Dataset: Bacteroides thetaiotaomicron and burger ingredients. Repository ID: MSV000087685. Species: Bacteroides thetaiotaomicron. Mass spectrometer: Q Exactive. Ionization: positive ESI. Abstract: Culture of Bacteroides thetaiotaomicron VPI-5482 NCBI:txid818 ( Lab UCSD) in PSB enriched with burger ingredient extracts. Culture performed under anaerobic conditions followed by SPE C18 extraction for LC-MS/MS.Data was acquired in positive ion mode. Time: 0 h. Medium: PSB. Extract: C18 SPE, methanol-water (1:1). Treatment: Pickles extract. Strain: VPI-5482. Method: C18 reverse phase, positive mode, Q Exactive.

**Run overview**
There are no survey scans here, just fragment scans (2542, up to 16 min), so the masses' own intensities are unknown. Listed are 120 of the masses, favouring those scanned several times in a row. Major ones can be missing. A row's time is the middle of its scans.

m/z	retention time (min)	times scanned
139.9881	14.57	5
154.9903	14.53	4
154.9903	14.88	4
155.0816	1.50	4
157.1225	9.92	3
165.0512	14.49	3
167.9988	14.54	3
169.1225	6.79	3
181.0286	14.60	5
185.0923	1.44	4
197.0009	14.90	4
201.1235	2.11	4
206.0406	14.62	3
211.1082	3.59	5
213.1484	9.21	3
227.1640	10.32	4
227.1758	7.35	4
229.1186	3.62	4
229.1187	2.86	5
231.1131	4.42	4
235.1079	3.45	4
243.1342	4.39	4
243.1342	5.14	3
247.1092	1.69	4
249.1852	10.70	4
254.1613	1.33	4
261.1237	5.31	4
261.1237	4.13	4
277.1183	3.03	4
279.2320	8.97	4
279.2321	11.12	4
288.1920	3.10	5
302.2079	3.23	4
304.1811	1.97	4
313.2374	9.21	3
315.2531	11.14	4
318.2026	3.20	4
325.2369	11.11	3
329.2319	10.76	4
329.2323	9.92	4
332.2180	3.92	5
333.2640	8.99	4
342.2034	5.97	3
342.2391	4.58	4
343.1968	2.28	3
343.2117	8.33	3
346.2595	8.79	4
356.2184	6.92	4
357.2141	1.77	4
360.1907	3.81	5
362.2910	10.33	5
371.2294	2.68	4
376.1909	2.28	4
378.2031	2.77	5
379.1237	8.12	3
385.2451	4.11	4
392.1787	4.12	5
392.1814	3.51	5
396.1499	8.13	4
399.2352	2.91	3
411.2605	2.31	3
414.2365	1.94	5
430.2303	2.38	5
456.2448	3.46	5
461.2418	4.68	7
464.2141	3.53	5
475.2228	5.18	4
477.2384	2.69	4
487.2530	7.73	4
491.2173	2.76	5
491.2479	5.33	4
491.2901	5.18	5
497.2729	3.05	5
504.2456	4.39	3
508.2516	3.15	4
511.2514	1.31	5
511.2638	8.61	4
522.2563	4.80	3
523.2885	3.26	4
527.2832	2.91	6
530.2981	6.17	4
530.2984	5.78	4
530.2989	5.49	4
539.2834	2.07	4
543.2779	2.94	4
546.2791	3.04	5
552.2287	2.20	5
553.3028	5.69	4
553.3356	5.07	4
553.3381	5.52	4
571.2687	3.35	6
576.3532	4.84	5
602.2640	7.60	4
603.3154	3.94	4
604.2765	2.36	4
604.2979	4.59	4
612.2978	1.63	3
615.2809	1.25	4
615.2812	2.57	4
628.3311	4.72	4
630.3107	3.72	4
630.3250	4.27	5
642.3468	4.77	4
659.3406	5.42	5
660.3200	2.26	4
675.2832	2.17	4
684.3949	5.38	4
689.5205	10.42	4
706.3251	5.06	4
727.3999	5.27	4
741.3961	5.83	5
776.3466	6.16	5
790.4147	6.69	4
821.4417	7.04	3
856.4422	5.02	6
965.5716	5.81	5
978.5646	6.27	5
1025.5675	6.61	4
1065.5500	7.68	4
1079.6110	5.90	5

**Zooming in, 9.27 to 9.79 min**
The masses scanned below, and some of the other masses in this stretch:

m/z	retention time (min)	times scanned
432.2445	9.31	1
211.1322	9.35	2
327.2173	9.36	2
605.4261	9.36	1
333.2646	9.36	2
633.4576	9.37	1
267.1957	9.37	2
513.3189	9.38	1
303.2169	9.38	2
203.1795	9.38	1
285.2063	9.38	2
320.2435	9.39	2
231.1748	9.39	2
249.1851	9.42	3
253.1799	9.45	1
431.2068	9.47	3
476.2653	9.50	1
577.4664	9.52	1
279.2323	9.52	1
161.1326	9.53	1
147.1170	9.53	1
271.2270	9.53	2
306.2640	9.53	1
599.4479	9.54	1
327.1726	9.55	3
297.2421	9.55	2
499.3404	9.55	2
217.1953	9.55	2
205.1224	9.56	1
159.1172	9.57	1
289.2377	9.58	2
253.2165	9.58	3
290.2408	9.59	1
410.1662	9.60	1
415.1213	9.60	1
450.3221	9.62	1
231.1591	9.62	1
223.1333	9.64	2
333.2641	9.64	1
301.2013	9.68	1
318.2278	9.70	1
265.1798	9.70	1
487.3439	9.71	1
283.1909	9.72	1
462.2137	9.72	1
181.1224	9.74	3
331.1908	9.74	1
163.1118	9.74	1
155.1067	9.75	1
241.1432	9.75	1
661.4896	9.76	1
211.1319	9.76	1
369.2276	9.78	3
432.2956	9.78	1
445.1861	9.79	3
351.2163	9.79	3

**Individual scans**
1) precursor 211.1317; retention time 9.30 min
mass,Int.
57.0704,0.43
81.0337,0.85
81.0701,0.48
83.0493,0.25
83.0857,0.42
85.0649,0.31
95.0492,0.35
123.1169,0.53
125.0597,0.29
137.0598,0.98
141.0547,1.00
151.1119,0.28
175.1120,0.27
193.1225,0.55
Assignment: Low-mass fragments fit 151.1119 C10H15O+, 141.0547 C7H9O3+, 125.0597 C7H9O2+, 123.1169 C9H15+, 95.0492 C6H7O+, 85.0649 C5H9O+, 83.0857 C6H11+, 83.0493 C5H7O+, 81.0701 C6H9+, 81.0337 C5H5O+, 57.0704 C4H9+.

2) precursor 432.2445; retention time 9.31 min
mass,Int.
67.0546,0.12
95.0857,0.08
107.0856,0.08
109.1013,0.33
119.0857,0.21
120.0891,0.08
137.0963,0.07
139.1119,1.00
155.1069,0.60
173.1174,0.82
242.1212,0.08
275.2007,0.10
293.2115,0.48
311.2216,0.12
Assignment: Low-mass fragments fit 173.1174 C9H17O3+, 155.1069 C9H15O2+, 139.1119 C9H15O+, 137.0963 C9H13O+, 119.0857 C9H11+, 109.1013 C8H13+, 107.0856 C8H11+, 95.0857 C7H11+, 67.0546 C5H7+.

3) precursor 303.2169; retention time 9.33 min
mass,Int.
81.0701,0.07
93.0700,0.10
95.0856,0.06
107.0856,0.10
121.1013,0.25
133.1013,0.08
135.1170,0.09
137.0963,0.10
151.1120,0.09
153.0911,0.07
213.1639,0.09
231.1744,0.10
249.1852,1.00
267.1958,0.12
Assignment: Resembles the [M+H]+ spectrum of 13,14-dihydro Prostaglandin E1 (CCCCCC(O)CCC1C(O)CC(=O)C1CCCCCCC(=O)O, m/z 357.2636); the precursor differs by -C4H6. Likely C16H30O5, observed as [M+H]+. The scaffold is a hypothesis.
Annotated peaks: 81.0701 C6H9+; 93.0700 C7H9+; 95.0856 C7H11+; 107.0856 C8H11+; 121.1013 C9H13+; 133.1013 C10H13+; 135.1170 C10H15+; 151.1120 C10H15O+; 153.0911 C9H13O2+; 213.1639 C16H21+; 231.1744 C16H23O+; 249.1852 C16H25O2+ (3 H2O lost); 267.1958 C16H27O3+ (2 H2O lost)

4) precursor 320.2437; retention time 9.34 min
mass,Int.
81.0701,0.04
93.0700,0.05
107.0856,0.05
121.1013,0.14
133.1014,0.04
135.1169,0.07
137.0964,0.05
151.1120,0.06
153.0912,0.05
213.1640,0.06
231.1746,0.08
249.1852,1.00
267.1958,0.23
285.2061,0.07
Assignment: Appears at about the same time as scan 3, and together they fit one molecule, C16H30O5, as [M+H]+ there and [M+NH4]+ here. So this ion is probably C16H34NO5+.
Annotated peaks: 93.0700 C7H9+; 107.0856 C8H11+; 121.1013 C9H13+; 133.1014 C10H13+; 135.1169 C10H15+; 137.0964 C9H13O+; 151.1120 C10H15O+; 153.0912 C9H13O2+; 231.1746 C16H23O+; 249.1852 C16H25O2+; 267.1958 C16H27O3+ (2 H2O + NH3 lost); 285.2061 C16H29O4+ (H2O + NH3 lost)

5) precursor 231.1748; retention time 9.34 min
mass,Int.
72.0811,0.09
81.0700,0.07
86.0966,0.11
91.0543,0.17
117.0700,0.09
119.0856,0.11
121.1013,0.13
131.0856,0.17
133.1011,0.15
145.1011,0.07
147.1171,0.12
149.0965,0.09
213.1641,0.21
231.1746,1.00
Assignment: Losses from the precursor: H2O to 213.1641. Low-mass fragments fit 149.0965 C10H13O+, 147.1171 C11H15+, 145.1011 C11H13+, 133.1011 C10H13+, 131.0856 C10H11+, 121.1013 C9H13+, 119.0856 C9H11+, 117.0700 C9H9+, 91.0543 C7H7+, 81.0700 C6H9+. Possible markers: 91.0543 (benzyl or tropylium).

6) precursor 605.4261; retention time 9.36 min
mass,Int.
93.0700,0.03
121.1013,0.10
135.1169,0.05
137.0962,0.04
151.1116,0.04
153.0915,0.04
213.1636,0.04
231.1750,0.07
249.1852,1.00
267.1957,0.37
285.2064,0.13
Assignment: Comes out with scan 3, and the two masses fit one molecule, C16H30O5, as [M+H]+ there and [2M+H]+ here. So this ion is probably C32H61O10+.
Annotated peaks: 121.1013 C9H13+; 135.1169 C10H15+; 213.1636 C16H21+; 231.1750 C16H23O+; 249.1852 C16H25O2+; 267.1957 C16H27O3+; 285.2064 C16H29O4+

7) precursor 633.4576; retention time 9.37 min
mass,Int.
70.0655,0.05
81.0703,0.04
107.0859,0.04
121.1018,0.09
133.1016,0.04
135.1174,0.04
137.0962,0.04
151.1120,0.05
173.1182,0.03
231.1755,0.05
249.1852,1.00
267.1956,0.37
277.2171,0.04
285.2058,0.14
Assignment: Ion formula C34H65O10+; adduct and structure open. (p = 0.96).
Annotated peaks: 121.1018 C9H13+; 133.1016 C10H13+; 137.0962 C9H13O+; 151.1120 C10H15O+; 231.1755 C16H23O+; 249.1852 C16H25O2+; 267.1956 C16H27O3+; 285.2058 C16H29O4+

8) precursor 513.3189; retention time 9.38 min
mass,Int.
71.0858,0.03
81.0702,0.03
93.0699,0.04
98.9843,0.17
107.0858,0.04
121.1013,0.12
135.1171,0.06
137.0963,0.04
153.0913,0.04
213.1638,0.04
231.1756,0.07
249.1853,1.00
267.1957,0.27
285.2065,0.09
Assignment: Low-mass fragments fit 135.1171 C10H15+, 121.1013 C9H13+. Candidate ion formulas, none certain: C29H46NaO6+ 0.14.

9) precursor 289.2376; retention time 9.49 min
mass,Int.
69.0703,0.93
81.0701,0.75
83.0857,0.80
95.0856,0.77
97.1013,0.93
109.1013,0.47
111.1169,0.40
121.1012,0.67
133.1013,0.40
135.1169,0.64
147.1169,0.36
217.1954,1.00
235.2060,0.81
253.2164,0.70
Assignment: Likely formula C16H32O4 ([M+H]+, ion C16H33O4+). (p = 1.00). Likely class: Fatty Acyls.
Possible structures for C16H32O4 [M+H]+ (probability): 10,16-dihydroxyhexadecanoic acid, O=C(O)CCCCCCCCC(O)CCCCCCO (0.13); 9,16-dihydroxy-palmitic acid, O=C(O)CCCCCCCC(O)CCCCCCCO (0.05); 11,16-dihydroxyhexadecanoic acid, O=C(O)CCCCCCCCCC(O)CCCCCO (0.03); none of these (0.79)
Annotated peaks: 69.0703 C5H9+; 81.0701 C6H9+; 83.0857 C6H11+; 95.0856 C7H11+; 97.1013 C7H13+ (C9H20O4 lost); 109.1013 C8H13+; 111.1169 C8H15+ (C8H18O4 lost); 121.1012 C9H13+; 133.1013 C10H13+; 135.1169 C10H15+; 147.1169 C11H15+; 217.1954 C16H25+; 235.2060 C16H27O+ (3 H2O lost); 253.2164 C16H29O2+ (2 H2O lost)

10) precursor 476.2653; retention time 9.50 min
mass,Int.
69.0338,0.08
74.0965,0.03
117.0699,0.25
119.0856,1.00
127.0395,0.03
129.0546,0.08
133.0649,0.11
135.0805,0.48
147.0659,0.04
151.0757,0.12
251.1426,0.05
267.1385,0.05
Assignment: Best ion formula, uncertain: C26H38NO7+. (p = 0.61).
Annotated peaks: 69.0338 C4H5O+; 117.0699 C9H9+; 119.0856 C9H11+; 129.0546 C6H9O3+; 133.0649 C9H9O+; 135.0805 C9H11O+; 151.0757 C9H11O2+; 251.1426 C18H19O+; 267.1385 C18H19O2+

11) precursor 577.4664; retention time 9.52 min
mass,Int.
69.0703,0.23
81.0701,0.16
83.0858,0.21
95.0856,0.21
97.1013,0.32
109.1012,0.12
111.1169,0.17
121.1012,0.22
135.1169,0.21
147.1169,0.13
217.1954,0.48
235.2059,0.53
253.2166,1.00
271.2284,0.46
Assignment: Comes out with scan 9, and the two masses fit one molecule, C16H32O4, as [M+H]+ there and [2M+H]+ here. So this ion is probably C32H65O8+.
Annotated peaks: 69.0703 C5H9+; 81.0701 C6H9+; 83.0858 C6H11+; 95.0856 C7H11+; 97.1013 C7H13+; 109.1012 C8H13+; 111.1169 C8H15+; 121.1012 C9H13+; 135.1169 C10H15+; 147.1169 C11H15+; 217.1954 C16H25+; 235.2059 C16H27O+; 253.2166 C16H29O2+

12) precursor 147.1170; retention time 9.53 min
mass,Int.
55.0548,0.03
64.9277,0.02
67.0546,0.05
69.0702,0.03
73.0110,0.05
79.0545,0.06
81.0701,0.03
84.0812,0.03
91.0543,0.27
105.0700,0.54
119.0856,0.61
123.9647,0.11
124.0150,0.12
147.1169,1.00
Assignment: Ion formula C11H15+; adduct and structure open. (p = 1.00).
Annotated peaks: 55.0548 C4H7+ (C7H8 lost); 67.0546 C5H7+ (C6H8 lost); 69.0702 C5H9+ (C6H6 lost); 79.0545 C6H7+ (C5H8 lost); 81.0701 C6H9+ (C5H6 lost); 91.0543 C7H7+ (C4H8 lost); 105.0700 C8H9+ (C3H6 lost); 119.0856 C9H11+ (C2H4 lost); 147.1169 precursor

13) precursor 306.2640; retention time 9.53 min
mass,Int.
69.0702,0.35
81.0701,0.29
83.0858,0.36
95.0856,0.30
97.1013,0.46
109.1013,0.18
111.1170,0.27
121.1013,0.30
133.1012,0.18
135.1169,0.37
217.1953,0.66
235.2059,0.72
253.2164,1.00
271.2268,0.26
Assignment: Appears at about the same time as scan 9, and together they fit one molecule, C16H32O4, as [M+H]+ there and [M+NH4]+ here. [M+NH4]+ of C16H32O4; a weak lead is 8,16-dihydroxyhexadecanoic acid, O=C(O)CCCCCCC(O)CCCCCCCCO or something close to it. (p = 0.51).
Annotated peaks: 69.0702 C5H9+; 81.0701 C6H9+; 83.0858 C6H11+; 95.0856 C7H11+; 97.1013 C7H13+; 109.1013 C8H13+; 111.1170 C8H15+; 121.1013 C9H13+; 133.1012 C10H13+; 135.1169 C10H15+; 217.1953 C16H25+; 235.2059 C16H27O+; 253.2164 C16H29O2+ (2 H2O + NH3 lost); 271.2268 C16H31O3+ (H2O + NH3 lost)

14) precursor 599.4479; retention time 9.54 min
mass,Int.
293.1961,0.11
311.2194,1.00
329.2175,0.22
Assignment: Appears at about the same time as scan 13, and the two masses fit one molecule, C16H32O4, as [M+NH4]+ there and [2M+Na]+ here. That would make the ion C32H64NaO8+.
Annotated peaks: 293.1961 C14H29O6+; 311.2194 C16H32NaO4+

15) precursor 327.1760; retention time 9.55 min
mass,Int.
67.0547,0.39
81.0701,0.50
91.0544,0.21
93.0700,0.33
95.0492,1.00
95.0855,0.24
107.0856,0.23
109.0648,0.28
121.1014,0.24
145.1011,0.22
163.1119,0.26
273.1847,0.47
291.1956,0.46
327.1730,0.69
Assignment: Low-mass fragments fit 163.1119 C11H15O+, 145.1011 C11H13+, 121.1014 C9H13+, 109.0648 C7H9O+, 107.0856 C8H11+, 95.0855 C7H11+, 95.0492 C6H7O+, 93.0700 C7H9+, 91.0544 C7H7+, 81.0701 C6H9+, 67.0547 C5H7+. Possible markers: 91.0544 (benzyl or tropylium).

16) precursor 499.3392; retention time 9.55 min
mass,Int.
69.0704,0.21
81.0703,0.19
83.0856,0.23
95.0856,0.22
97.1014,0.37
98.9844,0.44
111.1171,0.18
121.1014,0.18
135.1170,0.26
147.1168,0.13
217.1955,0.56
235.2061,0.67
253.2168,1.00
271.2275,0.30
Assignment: Low-mass fragments fit 147.1168 C11H15+, 135.1170 C10H15+, 121.1014 C9H13+, 111.1171 C8H15+, 97.1014 C7H13+, 95.0856 C7H11+, 83.0856 C6H11+, 81.0703 C6H9+, 69.0704 C5H9+. Candidate ion formulas, none certain: C26H47N2O7+ 0.32; C24H52O8P+ 0.11.

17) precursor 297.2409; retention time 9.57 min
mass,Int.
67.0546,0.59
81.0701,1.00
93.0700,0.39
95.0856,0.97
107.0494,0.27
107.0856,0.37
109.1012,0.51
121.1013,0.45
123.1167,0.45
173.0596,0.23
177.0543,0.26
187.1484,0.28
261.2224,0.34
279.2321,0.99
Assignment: Low-mass fragments fit 123.1167 C9H15+, 121.1013 C9H13+, 109.1012 C8H13+, 107.0856 C8H11+, 95.0856 C7H11+, 93.0700 C7H9+, 81.0701 C6H9+, 67.0546 C5H7+.

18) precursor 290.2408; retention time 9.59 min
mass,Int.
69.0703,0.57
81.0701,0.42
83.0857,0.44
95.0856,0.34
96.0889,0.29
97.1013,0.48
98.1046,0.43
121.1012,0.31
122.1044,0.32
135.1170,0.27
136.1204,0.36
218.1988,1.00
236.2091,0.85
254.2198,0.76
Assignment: Losses from the precursor: 2 H2O to 254.2198, 3 H2O to 236.2091. Low-mass fragments fit 83.0857 C6H11+, 81.0701 C6H9+, 69.0703 C5H9+.

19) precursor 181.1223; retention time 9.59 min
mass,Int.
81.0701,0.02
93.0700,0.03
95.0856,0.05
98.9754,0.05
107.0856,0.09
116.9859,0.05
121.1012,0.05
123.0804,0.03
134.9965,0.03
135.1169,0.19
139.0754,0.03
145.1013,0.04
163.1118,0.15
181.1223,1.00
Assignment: [M+H]+ of C11H16O2, probably Dihydroactinidiolide, CC1(C)CCCC2(C)OC(=O)C=C12. (p = 0.82). Likely class: Benzofurans.
Possible structures for C11H16O2 [M+H]+ (probability): Dihydroactinidiolide, CC1(C)CCCC2(C)OC(=O)C=C12 (0.82); none of these (0.18)
Annotated peaks: 81.0701 C6H9+ (C5H8O2 lost); 93.0700 C7H9+ (C4H8O2 lost); 95.0856 C7H11+ (C4H6O2 lost); 107.0856 C8H11+ (C3H6O2 lost); 121.1012 C9H13+ (C2H4O2 lost); 123.0804 C8H11O+ (C3H6O lost); 135.1169 C10H15+ (CH2O2 lost); 139.0754 C8H11O2+ (C3H6 lost); 145.1013 C11H13+ (2 H2O lost); 163.1118 C11H15O+ (H2O lost); 181.1223 precursor

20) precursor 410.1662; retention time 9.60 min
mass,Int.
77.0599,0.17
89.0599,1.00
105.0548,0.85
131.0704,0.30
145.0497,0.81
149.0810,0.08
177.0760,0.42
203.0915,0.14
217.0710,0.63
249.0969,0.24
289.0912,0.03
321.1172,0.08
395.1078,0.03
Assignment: Likely formula C16H24O11 ([M+NH4]+, ion C16H28NO11+). (p = 0.82). Likely class: Carboxylic acids and derivatives.
Possible structures for C16H24O11 [M+NH4]+ (probability): COC(=O)C(C)OC(=O)C(C)OC(=O)C(C)OC(=O)C(C)OC(=O)C(C)O (in silico) (0.10); CC(C=O)OC(=O)C(C)OC(=O)OCCCOC(=O)C(C)OC(=O)C(C)O (0.03); none of these (0.87)
Annotated peaks: 77.0599 C3H9O2+; 89.0599 C4H9O2+; 105.0548 C4H9O3+; 131.0704 C6H11O3+; 145.0497 C6H9O4+; 149.0810 C6H13O4+; 177.0760 C7H13O5+; 203.0915 C9H15O5+; 217.0710 C9H13O6+ (C7H15NO5 lost); 249.0969 C10H17O7+ (C6H11NO4 lost); 321.1172 C13H21O9+ (C3H7NO2 lost)

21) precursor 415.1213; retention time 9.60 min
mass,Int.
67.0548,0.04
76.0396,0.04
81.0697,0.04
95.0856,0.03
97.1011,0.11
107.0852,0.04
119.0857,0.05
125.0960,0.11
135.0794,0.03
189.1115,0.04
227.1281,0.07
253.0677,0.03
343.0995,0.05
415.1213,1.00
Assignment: Comes out with scan 20, and the two masses fit one molecule, C16H24O11, as [M+NH4]+ there and [M+Na]+ here. So this ion is probably C16H24NaO11+.
Annotated peaks: 67.0548 C5H7+; 81.0697 C6H9+; 95.0856 C7H11+; 97.1011 C7H13+; 107.0852 C8H11+; 119.0857 C9H11+; 125.0960 C8H13O+; 189.1115 C9H17O4+; 227.1281 C12H19O4+ (C4H5NaO7 lost); 253.0677 C10H14NaO6+ (C6H10O5 lost); 343.0995 C13H20NaO9+ (C3H4O2 lost); 415.1213 precursor

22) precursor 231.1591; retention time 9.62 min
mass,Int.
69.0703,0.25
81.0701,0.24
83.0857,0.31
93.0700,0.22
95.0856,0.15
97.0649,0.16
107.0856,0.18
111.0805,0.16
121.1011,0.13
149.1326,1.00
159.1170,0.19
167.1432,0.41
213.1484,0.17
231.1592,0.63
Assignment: Likely formula C12H22O4 ([M+H]+, ion C12H23O4+). (p = 0.98). Likely class: Fatty Acyls.
Possible structures for C12H22O4 [M+H]+ (probability): Dodecanedioic acid, O=C(O)CCCCCCCCCCC(=O)O (0.39); none of these (0.61)
Annotated peaks: 69.0703 C5H9+ (C7H14O4 lost); 81.0701 C6H9+ (C6H14O4 lost); 83.0857 C6H11+ (C6H12O4 lost); 93.0700 C7H9+; 95.0856 C7H11+ (C5H12O4 lost); 97.0649 C6H9O+ (C6H14O3 lost); 107.0856 C8H11+; 111.0805 C7H11O+ (C5H12O3 lost); 121.1011 C9H13+; 149.1326 C11H17+; 159.1170 C12H15+; 167.1432 C11H19O+ (CH2O2 + H2O lost); 213.1484 C12H21O3+ (H2O lost); 231.1592 precursor

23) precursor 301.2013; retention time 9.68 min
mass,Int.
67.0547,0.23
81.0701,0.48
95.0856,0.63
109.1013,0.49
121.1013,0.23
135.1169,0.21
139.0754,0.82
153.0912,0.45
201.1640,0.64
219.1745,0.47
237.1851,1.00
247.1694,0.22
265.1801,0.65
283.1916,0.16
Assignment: Level 3: related to the [M+H]+ ion of a known compound, O=C(O)CCCCCCCCCCC(=O)CCCCC(=O)O, with -CH2 (-14.0157 Da). Ion C16H29O5+, neutral C16H28O5. Treat the relationship as a lead only.
Annotated peaks: 67.0547 C5H7+; 81.0701 C6H9+; 95.0856 C7H11+; 109.1013 C8H13+ (C8H16O5 lost); 121.1013 C9H13+ (C7H16O5 lost); 135.1169 C10H15+ (C6H14O5 lost); 201.1640 C15H21+; 219.1745 C15H23O+; 237.1851 C15H25O2+ (CH2O2 + H2O lost); 247.1694 C16H23O2+ (3 H2O lost); 265.1801 C16H25O3+ (2 H2O lost); 283.1916 C16H27O4+ (H2O lost)

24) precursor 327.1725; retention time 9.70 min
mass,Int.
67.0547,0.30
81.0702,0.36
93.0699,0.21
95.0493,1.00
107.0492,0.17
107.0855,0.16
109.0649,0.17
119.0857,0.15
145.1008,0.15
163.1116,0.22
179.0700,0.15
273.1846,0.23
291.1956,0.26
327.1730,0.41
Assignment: Candidate ion formulas, none certain: C17H28O4P+ 0.58; C18H28ClO3+ 0.09. The first would be C17H27O4P as [M+H]+. Under C17H28O4P+: assigned ions: 163.1116 C11H15O+, 145.1008 C11H13+, 119.0857 C9H11+, 109.0649 C7H9O+, 107.0855 C8H11+, 107.0492 C7H7O+, 95.0493 C6H7O+, 93.0699 C7H9+, 81.0702 C6H9+, 67.0547 C5H7+.

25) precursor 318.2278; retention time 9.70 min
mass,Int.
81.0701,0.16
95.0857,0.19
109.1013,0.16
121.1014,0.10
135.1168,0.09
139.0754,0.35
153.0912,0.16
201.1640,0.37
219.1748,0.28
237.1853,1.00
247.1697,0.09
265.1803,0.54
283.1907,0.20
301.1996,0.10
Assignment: Elutes with scan 23, and the two masses fit one molecule, C16H28O5, as [M+H]+ there and [M+NH4]+ here. That would make the ion C16H32NO5+.
Annotated peaks: 81.0701 C6H9+; 95.0857 C7H11+; 109.1013 C8H13+; 121.1014 C9H13+; 135.1168 C10H15+; 139.0754 C8H11O2+; 153.0912 C9H13O2+; 201.1640 C15H21+; 219.1748 C15H23O+; 237.1853 C15H25O2+; 247.1697 C16H23O2+; 265.1803 C16H25O3+ (2 H2O + NH3 lost); 283.1907 C16H27O4+ (H2O + NH3 lost)

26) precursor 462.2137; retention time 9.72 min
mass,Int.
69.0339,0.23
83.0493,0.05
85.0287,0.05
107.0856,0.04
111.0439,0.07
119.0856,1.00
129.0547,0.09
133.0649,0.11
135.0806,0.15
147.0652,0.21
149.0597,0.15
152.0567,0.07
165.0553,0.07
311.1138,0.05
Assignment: Likely formula C24H28O8 ([M+NH4]+, ion C24H32NO8+). (p = 0.99).
Annotated peaks: 69.0339 C4H5O+; 83.0493 C5H7O+; 85.0287 C4H5O2+; 107.0856 C8H11+; 111.0439 C6H7O2+; 119.0856 C9H11+; 129.0547 C6H9O3+; 133.0649 C9H9O+; 135.0806 C9H11O+; 147.0652 C6H11O4+; 149.0597 C9H9O2+; 165.0553 C9H9O3+; 311.1138 C15H19O7+ (C9H13NO lost)

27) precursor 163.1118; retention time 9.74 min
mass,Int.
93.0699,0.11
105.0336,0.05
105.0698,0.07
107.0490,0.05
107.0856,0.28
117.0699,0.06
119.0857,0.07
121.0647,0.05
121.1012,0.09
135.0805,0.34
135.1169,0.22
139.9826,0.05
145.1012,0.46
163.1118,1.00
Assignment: Appears at about the same time as scan 19, and together they fit one molecule, C11H16O2, as [M+H]+ there and [M+H-H2O]+ here. The ion is then C11H15O+.
Annotated peaks: 93.0699 C7H9+ (C4H6O lost); 105.0336 C7H5O+ (C4H10 lost); 105.0698 C8H9+ (C3H6O lost); 107.0490 C7H7O+ (C4H8 lost); 107.0856 C8H11+ (C3H4O lost); 117.0699 C9H9+ (C2H6O lost); 119.0857 C9H11+ (C2H4O lost); 121.0647 C8H9O+ (C3H6 lost); 121.1012 C9H13+ (C2H2O lost); 135.0805 C9H11O+ (C2H4 lost); 135.1169 C10H15+ (CO lost); 145.1012 C11H13+ (H2O lost); 163.1118 precursor

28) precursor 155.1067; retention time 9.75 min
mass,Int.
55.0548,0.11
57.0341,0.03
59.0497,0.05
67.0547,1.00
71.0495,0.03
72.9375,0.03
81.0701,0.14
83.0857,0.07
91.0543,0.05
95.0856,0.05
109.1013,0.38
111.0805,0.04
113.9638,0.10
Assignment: Ion formula C9H15O2+; adduct and structure open. (p = 1.00).
Annotated peaks: 55.0548 C4H7+ (C5H8O2 lost); 59.0497 C3H7O+ (C6H8O lost); 67.0547 C5H7+ (C4H8O2 lost); 81.0701 C6H9+ (C3H6O2 lost); 83.0857 C6H11+ (C3H4O2 lost); 91.0543 C7H7+; 95.0856 C7H11+ (C2H4O2 lost); 109.1013 C8H13+ (CH2O2 lost); 111.0805 C7H11O+ (C2H4O lost)

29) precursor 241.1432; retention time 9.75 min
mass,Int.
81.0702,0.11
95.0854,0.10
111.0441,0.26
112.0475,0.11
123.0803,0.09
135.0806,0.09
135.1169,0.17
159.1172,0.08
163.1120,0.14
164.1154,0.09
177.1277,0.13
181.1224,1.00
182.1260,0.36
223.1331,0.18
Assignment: Likely formula C13H20O4 ([M+H]+, ion C13H21O4+). (p = 0.92).
Annotated peaks: 81.0702 C6H9+ (C7H12O4 lost); 95.0854 C7H11+ (C6H10O4 lost); 111.0441 C6H7O2+ (C7H14O2 lost); 123.0803 C8H11O+ (C5H10O3 lost); 135.0806 C9H11O+ (C4H10O3 lost); 135.1169 C10H15+ (C3H6O4 lost); 159.1172 C12H15+; 163.1120 C11H15O+ (C2H6O3 lost); 177.1277 C12H17O+ (CH2O2 + H2O lost); 181.1224 C11H17O2+ (C2H4O2 lost); 223.1331 C13H19O3+ (H2O lost)

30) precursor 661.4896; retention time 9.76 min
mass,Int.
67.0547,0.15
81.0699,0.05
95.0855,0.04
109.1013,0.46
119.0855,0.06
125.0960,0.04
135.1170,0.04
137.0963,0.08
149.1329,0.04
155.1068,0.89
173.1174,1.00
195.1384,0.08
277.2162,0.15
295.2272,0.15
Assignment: Ion formula C36H69O10+; adduct and structure open. (p = 0.92).
Annotated peaks: 67.0547 C5H7+; 81.0699 C6H9+; 95.0855 C7H11+; 109.1013 C8H13+; 119.0855 C9H11+; 125.0960 C8H13O+; 137.0963 C9H13O+; 155.1068 C9H15O2+; 173.1174 C9H17O3+; 195.1384 C12H19O2+; 277.2162 C18H29O2+; 295.2272 C18H31O3+

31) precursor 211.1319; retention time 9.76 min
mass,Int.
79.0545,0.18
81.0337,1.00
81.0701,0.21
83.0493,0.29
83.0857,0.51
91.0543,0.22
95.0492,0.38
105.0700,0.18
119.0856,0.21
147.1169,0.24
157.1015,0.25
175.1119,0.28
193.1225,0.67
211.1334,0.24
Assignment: Ion formula C12H19O3+; adduct and structure open. (p = 1.00).
Possible structures for C12H18O3 [M+H]+ (probability): 2-furan-octanoic acid, O=C(O)CCCCCCCc1ccco1 (0.29); none of these (0.71)
Annotated peaks: 79.0545 C6H7+ (C6H12O3 lost); 81.0337 C5H5O+ (C7H14O2 lost); 81.0701 C6H9+ (C6H10O3 lost); 83.0493 C5H7O+ (C7H12O2 lost); 83.0857 C6H11+ (C6H8O3 lost); 91.0543 C7H7+ (C5H12O3 lost); 95.0492 C6H7O+ (C6H12O2 lost); 105.0700 C8H9+ (C4H10O3 lost); 119.0856 C9H11+ (C3H8O3 lost); 147.1169 C11H15+ (CH2O2 + H2O lost); 157.1015 C12H13+ (3 H2O lost); 175.1119 C12H15O+ (2 H2O lost); 193.1225 C12H17O2+ (H2O lost); 211.1334 precursor

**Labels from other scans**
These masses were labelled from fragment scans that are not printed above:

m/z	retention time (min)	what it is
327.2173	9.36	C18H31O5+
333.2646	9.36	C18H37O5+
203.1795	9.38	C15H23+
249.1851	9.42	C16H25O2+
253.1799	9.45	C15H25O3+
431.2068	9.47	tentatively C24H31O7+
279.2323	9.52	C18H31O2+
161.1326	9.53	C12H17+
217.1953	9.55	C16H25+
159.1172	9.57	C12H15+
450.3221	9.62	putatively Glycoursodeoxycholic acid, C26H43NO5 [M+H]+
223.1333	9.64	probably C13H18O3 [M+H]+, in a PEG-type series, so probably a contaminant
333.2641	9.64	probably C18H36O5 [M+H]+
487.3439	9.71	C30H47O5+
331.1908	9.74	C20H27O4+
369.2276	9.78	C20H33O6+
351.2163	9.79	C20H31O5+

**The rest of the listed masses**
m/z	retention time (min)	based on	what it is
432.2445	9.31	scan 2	unassigned
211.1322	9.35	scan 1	unassigned
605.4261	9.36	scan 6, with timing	probably [2M+H]+ of the molecule that gives 303.2169 (C16H30O5)
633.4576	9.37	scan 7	C34H65O10+
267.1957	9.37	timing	probably [M+H-2H2O]+ of the molecule that gives 303.2169 (C16H30O5)
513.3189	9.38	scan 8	unassigned
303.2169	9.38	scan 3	probably C16H30O5 [M+H]+
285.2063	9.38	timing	probably [M+H-H2O]+ of the molecule that gives 303.2169 (C16H30O5)
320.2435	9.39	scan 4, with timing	probably [M+NH4]+ of the molecule that gives 303.2169 (C16H30O5)
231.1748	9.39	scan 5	unassigned
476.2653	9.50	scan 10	tentatively C26H38NO7+
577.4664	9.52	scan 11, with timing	probably [2M+H]+ of the molecule that gives 306.2640 (tentatively 8,16-dihydroxyhexadecanoic acid or an isomer)
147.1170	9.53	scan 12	C11H15+
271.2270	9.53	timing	probably [M+H-H2O]+ of the molecule that gives 306.2640 (tentatively 8,16-dihydroxyhexadecanoic acid or an isomer)
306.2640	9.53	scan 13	tentatively 8,16-dihydroxyhexadecanoic acid or an isomer, C16H32O4 [M+NH4]+
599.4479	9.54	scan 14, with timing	probably [2M+Na]+ of the molecule that gives 306.2640 (tentatively 8,16-dihydroxyhexadecanoic acid or an isomer)
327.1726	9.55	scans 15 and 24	unassigned
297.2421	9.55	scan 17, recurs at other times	unassigned (perhaps background, or a peak's tail)
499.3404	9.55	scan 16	unassigned
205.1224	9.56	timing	probably [M+H-H2O]+ of the molecule that gives 223.1333 (C13H18O3), in a PEG-type series, so probably a contaminant
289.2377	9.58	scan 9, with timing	probably [M+H]+ of the molecule that gives 306.2640 (tentatively 8,16-dihydroxyhexadecanoic acid or an isomer)
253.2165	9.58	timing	probably [M+H-2H2O]+ of the molecule that gives 306.2640 (tentatively 8,16-dihydroxyhexadecanoic acid or an isomer)
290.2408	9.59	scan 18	unassigned
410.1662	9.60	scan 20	probably C16H24O11 [M+NH4]+
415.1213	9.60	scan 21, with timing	probably [M+Na]+ of the molecule that gives 410.1662 (C16H24O11)
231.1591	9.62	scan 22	probably C12H22O4 [M+H]+
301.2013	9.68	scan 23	probably C16H28O5 [M+H]+
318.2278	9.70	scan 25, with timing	probably [M+NH4]+ of the molecule that gives 301.2013 (C16H28O5)
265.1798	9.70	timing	probably [M+H-2H2O]+ of the molecule that gives 301.2013 (C16H28O5)
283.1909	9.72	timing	probably [M+H-H2O]+ of the molecule that gives 301.2013 (C16H28O5)
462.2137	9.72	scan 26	probably C24H28O8 [M+NH4]+
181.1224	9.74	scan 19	likely Dihydroactinidiolide, C11H16O2 [M+H]+
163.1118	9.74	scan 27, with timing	probably [M+H-H2O]+ of the molecule that gives 181.1224 (likely Dihydroactinidiolide)
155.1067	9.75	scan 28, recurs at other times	C9H15O2+ (perhaps background, or a peak's tail)
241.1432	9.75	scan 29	probably C13H20O4 [M+H]+
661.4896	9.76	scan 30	C36H69O10+
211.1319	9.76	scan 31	C12H19O3+
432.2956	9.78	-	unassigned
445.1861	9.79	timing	probably [M+H]+ of the molecule that gives 462.2137 (C24H28O8)

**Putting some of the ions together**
- At 9.38 min, 5 masses probably come from one molecule, C16H30O5: 303.2169 [M+H]+, 320.2435 [M+NH4]+, 285.2063 [M+H-H2O]+, 267.1957 [M+H-2H2O]+ and 605.4261 [2M+H]+.
- At 9.53 min, 6 masses probably come from one molecule, tentatively 8,16-dihydroxyhexadecanoic acid or an isomer (C16H32O4): 306.2640 [M+NH4]+, 289.2377 [M+H]+, 271.2270 [M+H-H2O]+, 253.2165 [M+H-2H2O]+, 577.4664 [2M+H]+ and 599.4479 [2M+Na]+.
- At 9.60 min, 2 masses probably come from one molecule, C16H24O11: 410.1662 [M+NH4]+ and 415.1213 [M+Na]+.
- At 9.64 min, 2 masses probably come from one molecule, C13H18O3, in a PEG-type series, so probably a contaminant: 223.1333 [M+H]+ and 205.1224 [M+H-H2O]+.
- At 9.68 min, 4 masses probably come from one molecule, C16H28O5: 301.2013 [M+H]+, 318.2278 [M+NH4]+, 283.1909 [M+H-H2O]+ and 265.1798 [M+H-2H2O]+.
- At 9.72 min, 2 masses probably come from one molecule, C24H28O8: 462.2137 [M+NH4]+ and 445.1861 [M+H]+.
- At 9.74 min, 2 masses probably come from one molecule, likely Dihydroactinidiolide (C11H16O2): 181.1224 [M+H]+ and 163.1118 [M+H-H2O]+.